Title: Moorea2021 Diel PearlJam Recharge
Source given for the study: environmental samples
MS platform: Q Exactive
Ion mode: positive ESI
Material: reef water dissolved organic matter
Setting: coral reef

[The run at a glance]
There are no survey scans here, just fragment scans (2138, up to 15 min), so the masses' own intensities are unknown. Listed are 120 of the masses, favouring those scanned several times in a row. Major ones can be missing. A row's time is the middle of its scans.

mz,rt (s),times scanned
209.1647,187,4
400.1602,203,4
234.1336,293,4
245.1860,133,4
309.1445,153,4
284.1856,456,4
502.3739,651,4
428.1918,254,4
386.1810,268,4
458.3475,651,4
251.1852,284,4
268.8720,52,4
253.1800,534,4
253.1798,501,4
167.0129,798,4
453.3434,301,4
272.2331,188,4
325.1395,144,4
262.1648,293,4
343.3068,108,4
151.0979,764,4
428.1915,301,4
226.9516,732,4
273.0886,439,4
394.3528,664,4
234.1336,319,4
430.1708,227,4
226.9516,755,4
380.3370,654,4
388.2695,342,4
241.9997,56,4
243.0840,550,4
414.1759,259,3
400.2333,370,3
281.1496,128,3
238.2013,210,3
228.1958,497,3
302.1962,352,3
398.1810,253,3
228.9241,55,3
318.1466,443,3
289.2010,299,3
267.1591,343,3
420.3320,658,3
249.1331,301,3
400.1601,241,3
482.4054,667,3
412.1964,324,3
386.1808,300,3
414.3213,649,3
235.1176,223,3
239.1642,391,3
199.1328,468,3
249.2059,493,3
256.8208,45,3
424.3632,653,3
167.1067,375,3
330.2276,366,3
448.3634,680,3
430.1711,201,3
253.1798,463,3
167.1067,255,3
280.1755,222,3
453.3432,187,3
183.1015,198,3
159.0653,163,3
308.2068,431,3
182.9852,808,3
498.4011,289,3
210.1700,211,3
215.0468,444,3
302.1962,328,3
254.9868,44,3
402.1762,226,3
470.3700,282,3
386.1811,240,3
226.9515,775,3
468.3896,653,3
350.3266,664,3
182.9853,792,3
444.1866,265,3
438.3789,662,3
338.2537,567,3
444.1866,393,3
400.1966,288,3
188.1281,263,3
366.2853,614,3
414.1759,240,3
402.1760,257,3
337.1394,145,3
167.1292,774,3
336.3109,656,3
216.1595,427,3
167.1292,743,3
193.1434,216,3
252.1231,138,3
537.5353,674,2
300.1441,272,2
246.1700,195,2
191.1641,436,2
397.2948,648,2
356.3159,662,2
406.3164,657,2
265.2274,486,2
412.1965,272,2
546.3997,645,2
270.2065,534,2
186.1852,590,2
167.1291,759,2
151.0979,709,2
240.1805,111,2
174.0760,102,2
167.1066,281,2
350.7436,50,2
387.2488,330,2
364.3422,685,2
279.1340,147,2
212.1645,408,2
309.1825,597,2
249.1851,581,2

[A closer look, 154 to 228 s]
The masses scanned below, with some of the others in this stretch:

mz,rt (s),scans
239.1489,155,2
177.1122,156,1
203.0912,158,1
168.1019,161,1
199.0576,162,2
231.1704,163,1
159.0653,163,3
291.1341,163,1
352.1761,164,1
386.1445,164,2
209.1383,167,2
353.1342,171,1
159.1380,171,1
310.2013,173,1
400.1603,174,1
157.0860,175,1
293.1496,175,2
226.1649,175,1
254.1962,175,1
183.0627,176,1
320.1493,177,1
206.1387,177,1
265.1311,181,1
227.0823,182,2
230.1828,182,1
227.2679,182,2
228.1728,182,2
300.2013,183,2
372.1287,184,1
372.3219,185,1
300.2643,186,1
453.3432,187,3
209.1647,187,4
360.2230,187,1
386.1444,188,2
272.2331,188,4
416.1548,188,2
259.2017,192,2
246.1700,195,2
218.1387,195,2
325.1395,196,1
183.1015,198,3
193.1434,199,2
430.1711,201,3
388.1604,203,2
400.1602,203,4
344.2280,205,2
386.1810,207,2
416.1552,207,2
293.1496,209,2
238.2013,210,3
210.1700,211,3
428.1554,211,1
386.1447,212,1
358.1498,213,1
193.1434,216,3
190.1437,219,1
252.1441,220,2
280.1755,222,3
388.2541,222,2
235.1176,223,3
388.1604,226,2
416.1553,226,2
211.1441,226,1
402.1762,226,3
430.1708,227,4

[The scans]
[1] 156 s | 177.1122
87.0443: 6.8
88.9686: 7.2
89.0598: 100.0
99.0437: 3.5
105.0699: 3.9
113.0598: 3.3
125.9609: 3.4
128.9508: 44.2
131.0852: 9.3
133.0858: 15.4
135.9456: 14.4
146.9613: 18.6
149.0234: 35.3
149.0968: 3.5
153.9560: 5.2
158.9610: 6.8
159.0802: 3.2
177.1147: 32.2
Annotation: Ion formula C8H17O4+; adduct and structure open.
Peaks: 87.0443 C4H7O2+; 89.0598 C4H9O2+; 133.0858 C6H13O3+

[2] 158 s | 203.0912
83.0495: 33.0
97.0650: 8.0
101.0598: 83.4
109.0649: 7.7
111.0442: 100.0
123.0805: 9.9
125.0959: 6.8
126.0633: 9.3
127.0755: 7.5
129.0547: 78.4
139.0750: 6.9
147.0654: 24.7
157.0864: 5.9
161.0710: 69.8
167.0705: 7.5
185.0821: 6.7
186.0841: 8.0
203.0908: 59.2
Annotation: Ion formula C9H15O5+; adduct and structure open.
Peaks: 83.0495 C5H7O+; 97.0650 C6H9O+; 101.0598 C5H9O2+; 109.0649 C7H9O+; 111.0442 C6H7O2+; 123.0805 C8H11O+; 125.0959 C8H13O+; 127.0755 C7H11O2+; 129.0547 C6H9O3+; 139.0750 C8H11O2+; 147.0654 C6H11O4+; 157.0864 C8H13O3+; 167.0705 C9H11O3+; 203.0908 precursor

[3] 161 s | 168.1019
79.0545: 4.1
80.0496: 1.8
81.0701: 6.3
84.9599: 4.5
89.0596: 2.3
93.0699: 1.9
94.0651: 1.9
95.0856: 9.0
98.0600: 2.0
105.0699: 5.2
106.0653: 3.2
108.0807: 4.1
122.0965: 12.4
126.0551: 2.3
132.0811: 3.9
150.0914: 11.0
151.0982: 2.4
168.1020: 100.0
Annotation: Ion C9H14NO2+, likely [M+H]+ of C9H13NO2; structure open.
Peaks: 79.0545 C6H7+; 80.0496 C5H6N+; 81.0701 C6H9+; 93.0699 C7H9+; 94.0651 C6H8N+; 95.0856 C7H11+; 98.0600 C5H8NO+; 105.0699 C8H9+; 106.0653 C7H8N+; 108.0807 C7H10N+; 122.0965 C8H12N+; 126.0551 C6H8NO2+; 132.0811 C9H10N+; 150.0914 C9H12NO+; 168.1020 precursor

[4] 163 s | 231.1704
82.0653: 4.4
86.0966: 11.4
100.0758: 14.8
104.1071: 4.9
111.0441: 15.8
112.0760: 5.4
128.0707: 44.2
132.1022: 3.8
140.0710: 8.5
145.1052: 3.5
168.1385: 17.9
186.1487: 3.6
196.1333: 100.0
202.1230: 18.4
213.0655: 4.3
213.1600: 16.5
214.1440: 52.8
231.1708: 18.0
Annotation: Ion formula C11H23N2O3+; adduct and structure open. Likely class: Fatty Acyls.
Ranked candidates for C11H22N2O3 [M+H]+: 0.14 NC(=O)CCCCC(=O)NCCCCCO (in silico); 0.86 other
Peaks: 82.0653 C5H8N+; 86.0966 C5H12N+; 100.0758 C5H10NO+; 104.1071 C5H14NO+; 111.0441 C6H7O2+; 112.0760 C6H10NO+; 128.0707 C6H10NO2+; 168.1385 C10H18NO+; 196.1333 C11H18NO2+; 213.1600 C11H21N2O2+; 214.1440 C11H20NO3+; 231.1708 precursor

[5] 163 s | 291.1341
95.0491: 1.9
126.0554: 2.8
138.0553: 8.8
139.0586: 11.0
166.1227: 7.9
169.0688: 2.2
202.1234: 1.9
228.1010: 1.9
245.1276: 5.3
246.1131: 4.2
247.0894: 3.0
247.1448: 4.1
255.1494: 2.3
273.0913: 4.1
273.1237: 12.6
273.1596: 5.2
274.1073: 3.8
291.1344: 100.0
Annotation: Ion formula C15H19N2O4+; adduct and structure open.
Peaks: 95.0491 C6H7O+; 126.0554 C6H8NO2+; 138.0553 C7H8NO2+; 166.1227 C10H16NO+; 202.1234 C13H16NO+; 246.1131 C14H16NO3+; 247.1448 C14H19N2O2+; 273.1237 C15H17N2O3+; 274.1073 C15H16NO4+; 291.1344 precursor

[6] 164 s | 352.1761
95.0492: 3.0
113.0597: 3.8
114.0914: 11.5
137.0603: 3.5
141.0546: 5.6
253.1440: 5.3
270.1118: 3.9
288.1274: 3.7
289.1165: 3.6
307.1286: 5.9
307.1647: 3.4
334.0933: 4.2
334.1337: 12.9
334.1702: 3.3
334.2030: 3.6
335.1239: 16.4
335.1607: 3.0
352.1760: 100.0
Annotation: Small ions: 141.0546 C7H9O3+, 137.0603 C8H9O2+, 114.0914 C6H12NO+, 113.0597 C6H9O2+, 95.0492 C6H7O+.

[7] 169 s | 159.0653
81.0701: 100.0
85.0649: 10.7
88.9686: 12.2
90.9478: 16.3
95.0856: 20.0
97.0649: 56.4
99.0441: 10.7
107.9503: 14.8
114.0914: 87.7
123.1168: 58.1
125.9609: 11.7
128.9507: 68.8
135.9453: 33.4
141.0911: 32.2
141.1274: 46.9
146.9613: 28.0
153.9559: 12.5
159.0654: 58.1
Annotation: Ion C7H11O4+, likely [M+H]+ of C7H10O4; structure open. Much of the strong signal is not assigned to this ion.

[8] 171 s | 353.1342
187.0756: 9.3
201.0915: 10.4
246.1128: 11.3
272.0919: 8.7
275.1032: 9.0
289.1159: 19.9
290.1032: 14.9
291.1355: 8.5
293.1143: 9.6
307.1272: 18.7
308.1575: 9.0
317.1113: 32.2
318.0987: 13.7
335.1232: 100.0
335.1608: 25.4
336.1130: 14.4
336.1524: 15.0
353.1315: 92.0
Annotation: Mass differences fit H2O to 335.1232.

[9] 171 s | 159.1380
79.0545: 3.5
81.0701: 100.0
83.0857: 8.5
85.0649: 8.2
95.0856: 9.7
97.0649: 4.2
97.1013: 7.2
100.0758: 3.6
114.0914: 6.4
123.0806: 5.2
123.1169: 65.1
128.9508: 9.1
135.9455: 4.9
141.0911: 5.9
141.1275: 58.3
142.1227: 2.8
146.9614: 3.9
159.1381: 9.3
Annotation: Ion C9H19O2+, likely [M+H]+ of C9H18O2; structure open.
Peaks: 81.0701 C6H9+; 83.0857 C6H11+; 85.0649 C5H9O+; 95.0856 C7H11+; 97.0649 C6H9O+; 97.1013 C7H13+; 123.1169 C9H15+; 141.1275 C9H17O+; 159.1381 precursor

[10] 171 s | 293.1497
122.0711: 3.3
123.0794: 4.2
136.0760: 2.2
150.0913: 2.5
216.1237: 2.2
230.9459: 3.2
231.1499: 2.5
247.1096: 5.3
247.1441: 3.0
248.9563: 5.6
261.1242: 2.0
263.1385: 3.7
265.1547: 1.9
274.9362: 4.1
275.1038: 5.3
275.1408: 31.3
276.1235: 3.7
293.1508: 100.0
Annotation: Ion formula C15H21N2O4+; adduct and structure open. A better scan would help confirm this.

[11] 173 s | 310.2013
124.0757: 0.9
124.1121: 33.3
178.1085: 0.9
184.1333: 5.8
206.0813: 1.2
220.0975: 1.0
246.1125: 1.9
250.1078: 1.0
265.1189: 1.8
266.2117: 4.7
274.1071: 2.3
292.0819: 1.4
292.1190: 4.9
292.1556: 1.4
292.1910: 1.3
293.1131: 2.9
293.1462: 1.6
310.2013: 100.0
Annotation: Ion C17H28NO4+, likely [M+H]+ of C17H27NO4; structure open.
Peaks: 124.1121 C8H14N+; 184.1333 C10H18NO2+; 266.2117 C16H28NO2+; 310.2013 precursor

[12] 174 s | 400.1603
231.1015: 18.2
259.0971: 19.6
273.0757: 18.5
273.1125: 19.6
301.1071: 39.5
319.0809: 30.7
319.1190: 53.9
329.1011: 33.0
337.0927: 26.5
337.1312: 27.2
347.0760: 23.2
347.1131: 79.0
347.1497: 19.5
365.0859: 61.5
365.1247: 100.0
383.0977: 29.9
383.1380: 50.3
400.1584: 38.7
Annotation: Ion C18H26NO9+, likely [M+NH4]+ of C18H22O9; structure open.
Peaks: 231.1015 C14H15O3+; 259.0971 C15H15O4+; 273.0757 C15H13O5+; 273.1125 C16H17O4+; 301.1071 C17H17O5+; 319.0809 C16H15O7+; 329.1011 C18H17O6+; 337.0927 C16H17O8+; 347.1131 C18H19O7+; 400.1584 precursor

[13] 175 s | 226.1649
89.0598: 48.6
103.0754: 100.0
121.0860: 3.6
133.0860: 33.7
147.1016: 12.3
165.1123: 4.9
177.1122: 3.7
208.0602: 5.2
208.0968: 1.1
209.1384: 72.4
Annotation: Likely COCCOCCOCCOCCO (C9H20O5, [M+NH4]+).
Ranked candidates for C9H20O5 [M+NH4]+: 0.81 COCCOCCOCCOCCO; 0.19 other
Peaks: 89.0598 C4H9O2+; 103.0754 C5H11O2+ (*CCOCCOC); 133.0860 C6H13O3+; 147.1016 C7H15O3+ (*CCOCCOCCOC); 165.1123 C7H17O4+; 209.1384 C9H21O5+

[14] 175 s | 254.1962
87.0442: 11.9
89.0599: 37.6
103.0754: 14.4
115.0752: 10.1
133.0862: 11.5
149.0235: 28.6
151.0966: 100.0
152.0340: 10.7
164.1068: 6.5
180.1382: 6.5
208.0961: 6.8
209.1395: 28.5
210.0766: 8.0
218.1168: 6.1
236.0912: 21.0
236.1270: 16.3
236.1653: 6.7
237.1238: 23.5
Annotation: Ion C11H28NO5+, likely [M+NH4]+ of C11H24O5; structure open.
Peaks: 87.0442 C4H7O2+; 89.0599 C4H9O2+; 103.0754 C5H11O2+; 115.0752 C6H11O2+; 133.0862 C6H13O3+; 151.0966 C6H15O4+

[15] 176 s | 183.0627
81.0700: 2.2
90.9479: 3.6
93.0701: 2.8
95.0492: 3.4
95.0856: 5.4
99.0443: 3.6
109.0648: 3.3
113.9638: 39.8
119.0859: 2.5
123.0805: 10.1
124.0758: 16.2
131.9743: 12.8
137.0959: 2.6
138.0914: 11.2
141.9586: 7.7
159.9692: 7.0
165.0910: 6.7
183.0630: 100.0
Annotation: Tentative composition C7H12NaO4+. A better scan would help confirm this.

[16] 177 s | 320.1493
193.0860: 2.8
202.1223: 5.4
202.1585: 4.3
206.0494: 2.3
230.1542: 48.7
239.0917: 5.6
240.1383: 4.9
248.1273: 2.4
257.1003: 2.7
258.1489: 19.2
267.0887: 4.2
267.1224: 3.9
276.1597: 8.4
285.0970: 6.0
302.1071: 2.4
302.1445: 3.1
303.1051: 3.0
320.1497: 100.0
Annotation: Ion C17H22NO5+, likely [M+H]+ of C17H21NO5; structure open.
Peaks: 193.0860 C11H13O3+; 202.1223 C13H16NO+; 202.1585 C14H20N+; 230.1542 C15H20NO+; 239.0917 C12H15O5+; 240.1383 C16H18NO+; 248.1273 C14H18NO3+; 258.1489 C16H20NO2+; 267.1224 C14H19O5+; 276.1597 C16H22NO3+; 320.1497 precursor

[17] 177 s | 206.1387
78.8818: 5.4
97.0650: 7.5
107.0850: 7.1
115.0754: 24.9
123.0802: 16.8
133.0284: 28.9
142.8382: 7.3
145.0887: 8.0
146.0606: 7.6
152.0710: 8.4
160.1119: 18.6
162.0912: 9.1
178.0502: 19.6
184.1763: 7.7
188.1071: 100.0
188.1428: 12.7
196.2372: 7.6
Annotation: Tentative composition C9H20NO4+.

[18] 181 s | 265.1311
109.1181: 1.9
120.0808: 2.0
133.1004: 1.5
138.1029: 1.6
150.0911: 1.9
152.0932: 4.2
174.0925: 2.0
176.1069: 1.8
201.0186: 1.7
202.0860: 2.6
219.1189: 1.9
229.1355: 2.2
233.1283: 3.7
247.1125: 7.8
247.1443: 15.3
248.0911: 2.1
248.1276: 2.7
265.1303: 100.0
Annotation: Ion formula C12H22KN2O2+; adduct and structure open. Another ion of the same compound would help confirm this.

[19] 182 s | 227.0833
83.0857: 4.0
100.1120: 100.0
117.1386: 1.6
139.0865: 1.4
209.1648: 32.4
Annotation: Tentative composition C13H16KO+. Another ion of the same compound would help confirm this. Much of the strong signal is not assigned to this ion.

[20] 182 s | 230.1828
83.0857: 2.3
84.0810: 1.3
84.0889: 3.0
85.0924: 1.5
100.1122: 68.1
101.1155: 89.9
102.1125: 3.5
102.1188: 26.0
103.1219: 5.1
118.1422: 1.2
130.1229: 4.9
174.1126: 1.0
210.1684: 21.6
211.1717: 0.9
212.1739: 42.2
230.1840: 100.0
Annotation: Unassigned.

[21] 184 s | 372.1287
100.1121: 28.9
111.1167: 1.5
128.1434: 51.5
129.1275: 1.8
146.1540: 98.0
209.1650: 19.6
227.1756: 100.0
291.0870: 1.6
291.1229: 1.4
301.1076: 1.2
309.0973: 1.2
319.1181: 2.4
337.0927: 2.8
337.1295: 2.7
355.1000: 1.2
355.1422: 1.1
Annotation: Ion formula C16H22NO9+; adduct and structure open. A better scan would help confirm this.

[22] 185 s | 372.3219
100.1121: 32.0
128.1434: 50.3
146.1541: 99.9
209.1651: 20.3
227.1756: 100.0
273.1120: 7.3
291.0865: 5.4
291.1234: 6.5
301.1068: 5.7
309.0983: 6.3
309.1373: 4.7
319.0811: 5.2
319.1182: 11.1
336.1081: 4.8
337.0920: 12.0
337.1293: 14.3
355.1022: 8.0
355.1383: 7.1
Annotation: Tentative formulas, best first: C20H42N3O3+ 0.22. Small ions: 146.1541 C8H20NO+, 128.1434 C8H18N+, 100.1121 C6H14N+.

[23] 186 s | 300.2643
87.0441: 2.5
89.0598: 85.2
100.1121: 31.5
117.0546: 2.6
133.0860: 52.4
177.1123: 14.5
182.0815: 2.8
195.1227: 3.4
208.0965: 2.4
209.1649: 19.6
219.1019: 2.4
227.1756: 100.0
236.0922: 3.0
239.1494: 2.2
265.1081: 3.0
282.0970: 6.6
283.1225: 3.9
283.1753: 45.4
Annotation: Small ions: 100.1121 C6H14N+, 89.0598 C4H9O2+. Possible markers: 89.0598 (polyethylene glycol unit).

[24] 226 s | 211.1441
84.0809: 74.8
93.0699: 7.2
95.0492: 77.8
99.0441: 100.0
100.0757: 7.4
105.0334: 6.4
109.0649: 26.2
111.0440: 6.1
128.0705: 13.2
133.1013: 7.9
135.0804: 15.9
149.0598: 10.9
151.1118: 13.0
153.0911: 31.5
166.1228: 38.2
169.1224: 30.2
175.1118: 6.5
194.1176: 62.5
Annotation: Ion formula C11H19N2O2+; adduct and structure open.
Peaks: 84.0809 C5H10N+; 93.0699 C7H9+; 95.0492 C6H7O+; 99.0441 C5H7O2+; 100.0757 C5H10NO+; 105.0334 C7H5O+; 109.0649 C7H9O+; 111.0440 C6H7O2+; 128.0705 C6H10NO2+; 133.1013 C10H13+; 135.0804 C9H11O+; 151.1118 C10H15O+; 153.0911 C9H13O2+; 166.1228 C10H16NO+; 169.1224 C10H17O2+; 194.1176 C11H16NO2+

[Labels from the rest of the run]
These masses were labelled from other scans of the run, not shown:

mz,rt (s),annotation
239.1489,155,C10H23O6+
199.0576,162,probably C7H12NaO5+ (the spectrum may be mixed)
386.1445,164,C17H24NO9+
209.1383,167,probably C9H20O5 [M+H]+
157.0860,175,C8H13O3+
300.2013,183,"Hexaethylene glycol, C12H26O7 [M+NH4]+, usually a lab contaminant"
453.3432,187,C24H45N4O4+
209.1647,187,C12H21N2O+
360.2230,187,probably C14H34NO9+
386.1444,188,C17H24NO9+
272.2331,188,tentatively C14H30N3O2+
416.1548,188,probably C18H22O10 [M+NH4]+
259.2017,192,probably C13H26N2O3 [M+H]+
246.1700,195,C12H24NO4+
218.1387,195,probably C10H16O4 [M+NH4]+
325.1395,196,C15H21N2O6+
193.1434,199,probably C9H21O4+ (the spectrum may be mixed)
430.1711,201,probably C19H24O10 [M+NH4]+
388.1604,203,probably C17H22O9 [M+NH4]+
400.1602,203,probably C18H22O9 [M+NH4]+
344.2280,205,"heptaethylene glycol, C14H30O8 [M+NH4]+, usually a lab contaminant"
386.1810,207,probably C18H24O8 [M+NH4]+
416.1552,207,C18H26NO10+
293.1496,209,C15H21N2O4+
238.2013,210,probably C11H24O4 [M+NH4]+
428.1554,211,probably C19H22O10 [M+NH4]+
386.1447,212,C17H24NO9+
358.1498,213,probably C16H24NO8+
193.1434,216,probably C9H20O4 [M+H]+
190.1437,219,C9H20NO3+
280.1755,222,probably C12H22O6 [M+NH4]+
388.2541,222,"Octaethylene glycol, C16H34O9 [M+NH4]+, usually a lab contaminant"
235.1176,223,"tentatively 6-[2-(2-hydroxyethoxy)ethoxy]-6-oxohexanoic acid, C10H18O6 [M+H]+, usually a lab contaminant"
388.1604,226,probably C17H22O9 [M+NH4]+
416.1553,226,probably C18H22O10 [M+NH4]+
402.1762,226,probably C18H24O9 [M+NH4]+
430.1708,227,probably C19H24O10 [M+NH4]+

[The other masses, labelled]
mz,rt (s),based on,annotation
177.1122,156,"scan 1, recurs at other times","C8H17O4+ (perhaps background, or a peak's tail)"
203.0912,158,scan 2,C9H15O5+
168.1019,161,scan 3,probably C9H13NO2 [M+H]+
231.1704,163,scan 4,C11H23N2O3+
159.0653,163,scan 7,probably C7H10O4 [M+H]+ (the spectrum may be mixed)
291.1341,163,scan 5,C15H19N2O4+
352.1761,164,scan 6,unknown
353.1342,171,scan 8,unknown
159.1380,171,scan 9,probably C9H18O2 [M+H]+
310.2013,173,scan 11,probably C17H27NO4 [M+H]+
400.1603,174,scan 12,probably C18H22O9 [M+NH4]+
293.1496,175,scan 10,probably C15H21N2O4+
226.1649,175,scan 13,"likely COCCOCCOCCOCCO, C9H20O5 [M+NH4]+, usually a lab contaminant"
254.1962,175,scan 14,probably C11H24O5 [M+NH4]+
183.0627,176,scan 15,tentatively C7H12NaO4+
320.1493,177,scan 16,probably C17H21NO5 [M+H]+
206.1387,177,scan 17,tentatively C9H20NO4+
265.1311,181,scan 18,probably C12H22KN2O2+
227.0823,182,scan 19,tentatively C13H16KO+ (the spectrum may be mixed)
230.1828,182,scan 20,unknown
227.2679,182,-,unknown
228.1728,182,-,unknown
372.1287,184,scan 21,probably C16H22NO9+
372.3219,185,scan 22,unknown
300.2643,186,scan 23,unknown
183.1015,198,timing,probably [M+H-H2O]+ of the molecule that gives 218.1387 (C10H16O4)
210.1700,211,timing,probably [M+NH4]+ of the molecule that gives 193.1434 (C9H20O4)
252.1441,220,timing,"probably [M+NH4]+ of the molecule that gives 235.1176 (C10H18O6), usually a lab contaminant"
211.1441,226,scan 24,C11H19N2O2+

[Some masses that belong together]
- At 195 s, 2 masses probably come from one molecule, C10H16O4: 218.1387 [M+NH4]+ and 183.1015 [M+H-H2O]+.
- At 216 s, 2 masses probably come from one molecule, C9H20O4: 193.1434 [M+H]+ and 210.1700 [M+NH4]+.
- At 223 s, 2 masses probably come from one molecule, tentatively 6-[2-(2-hydroxyethoxy)ethoxy]-6-oxohexanoic acid (C10H18O6), usually a lab contaminant: 235.1176 [M+H]+ and 252.1441 [M+NH4]+.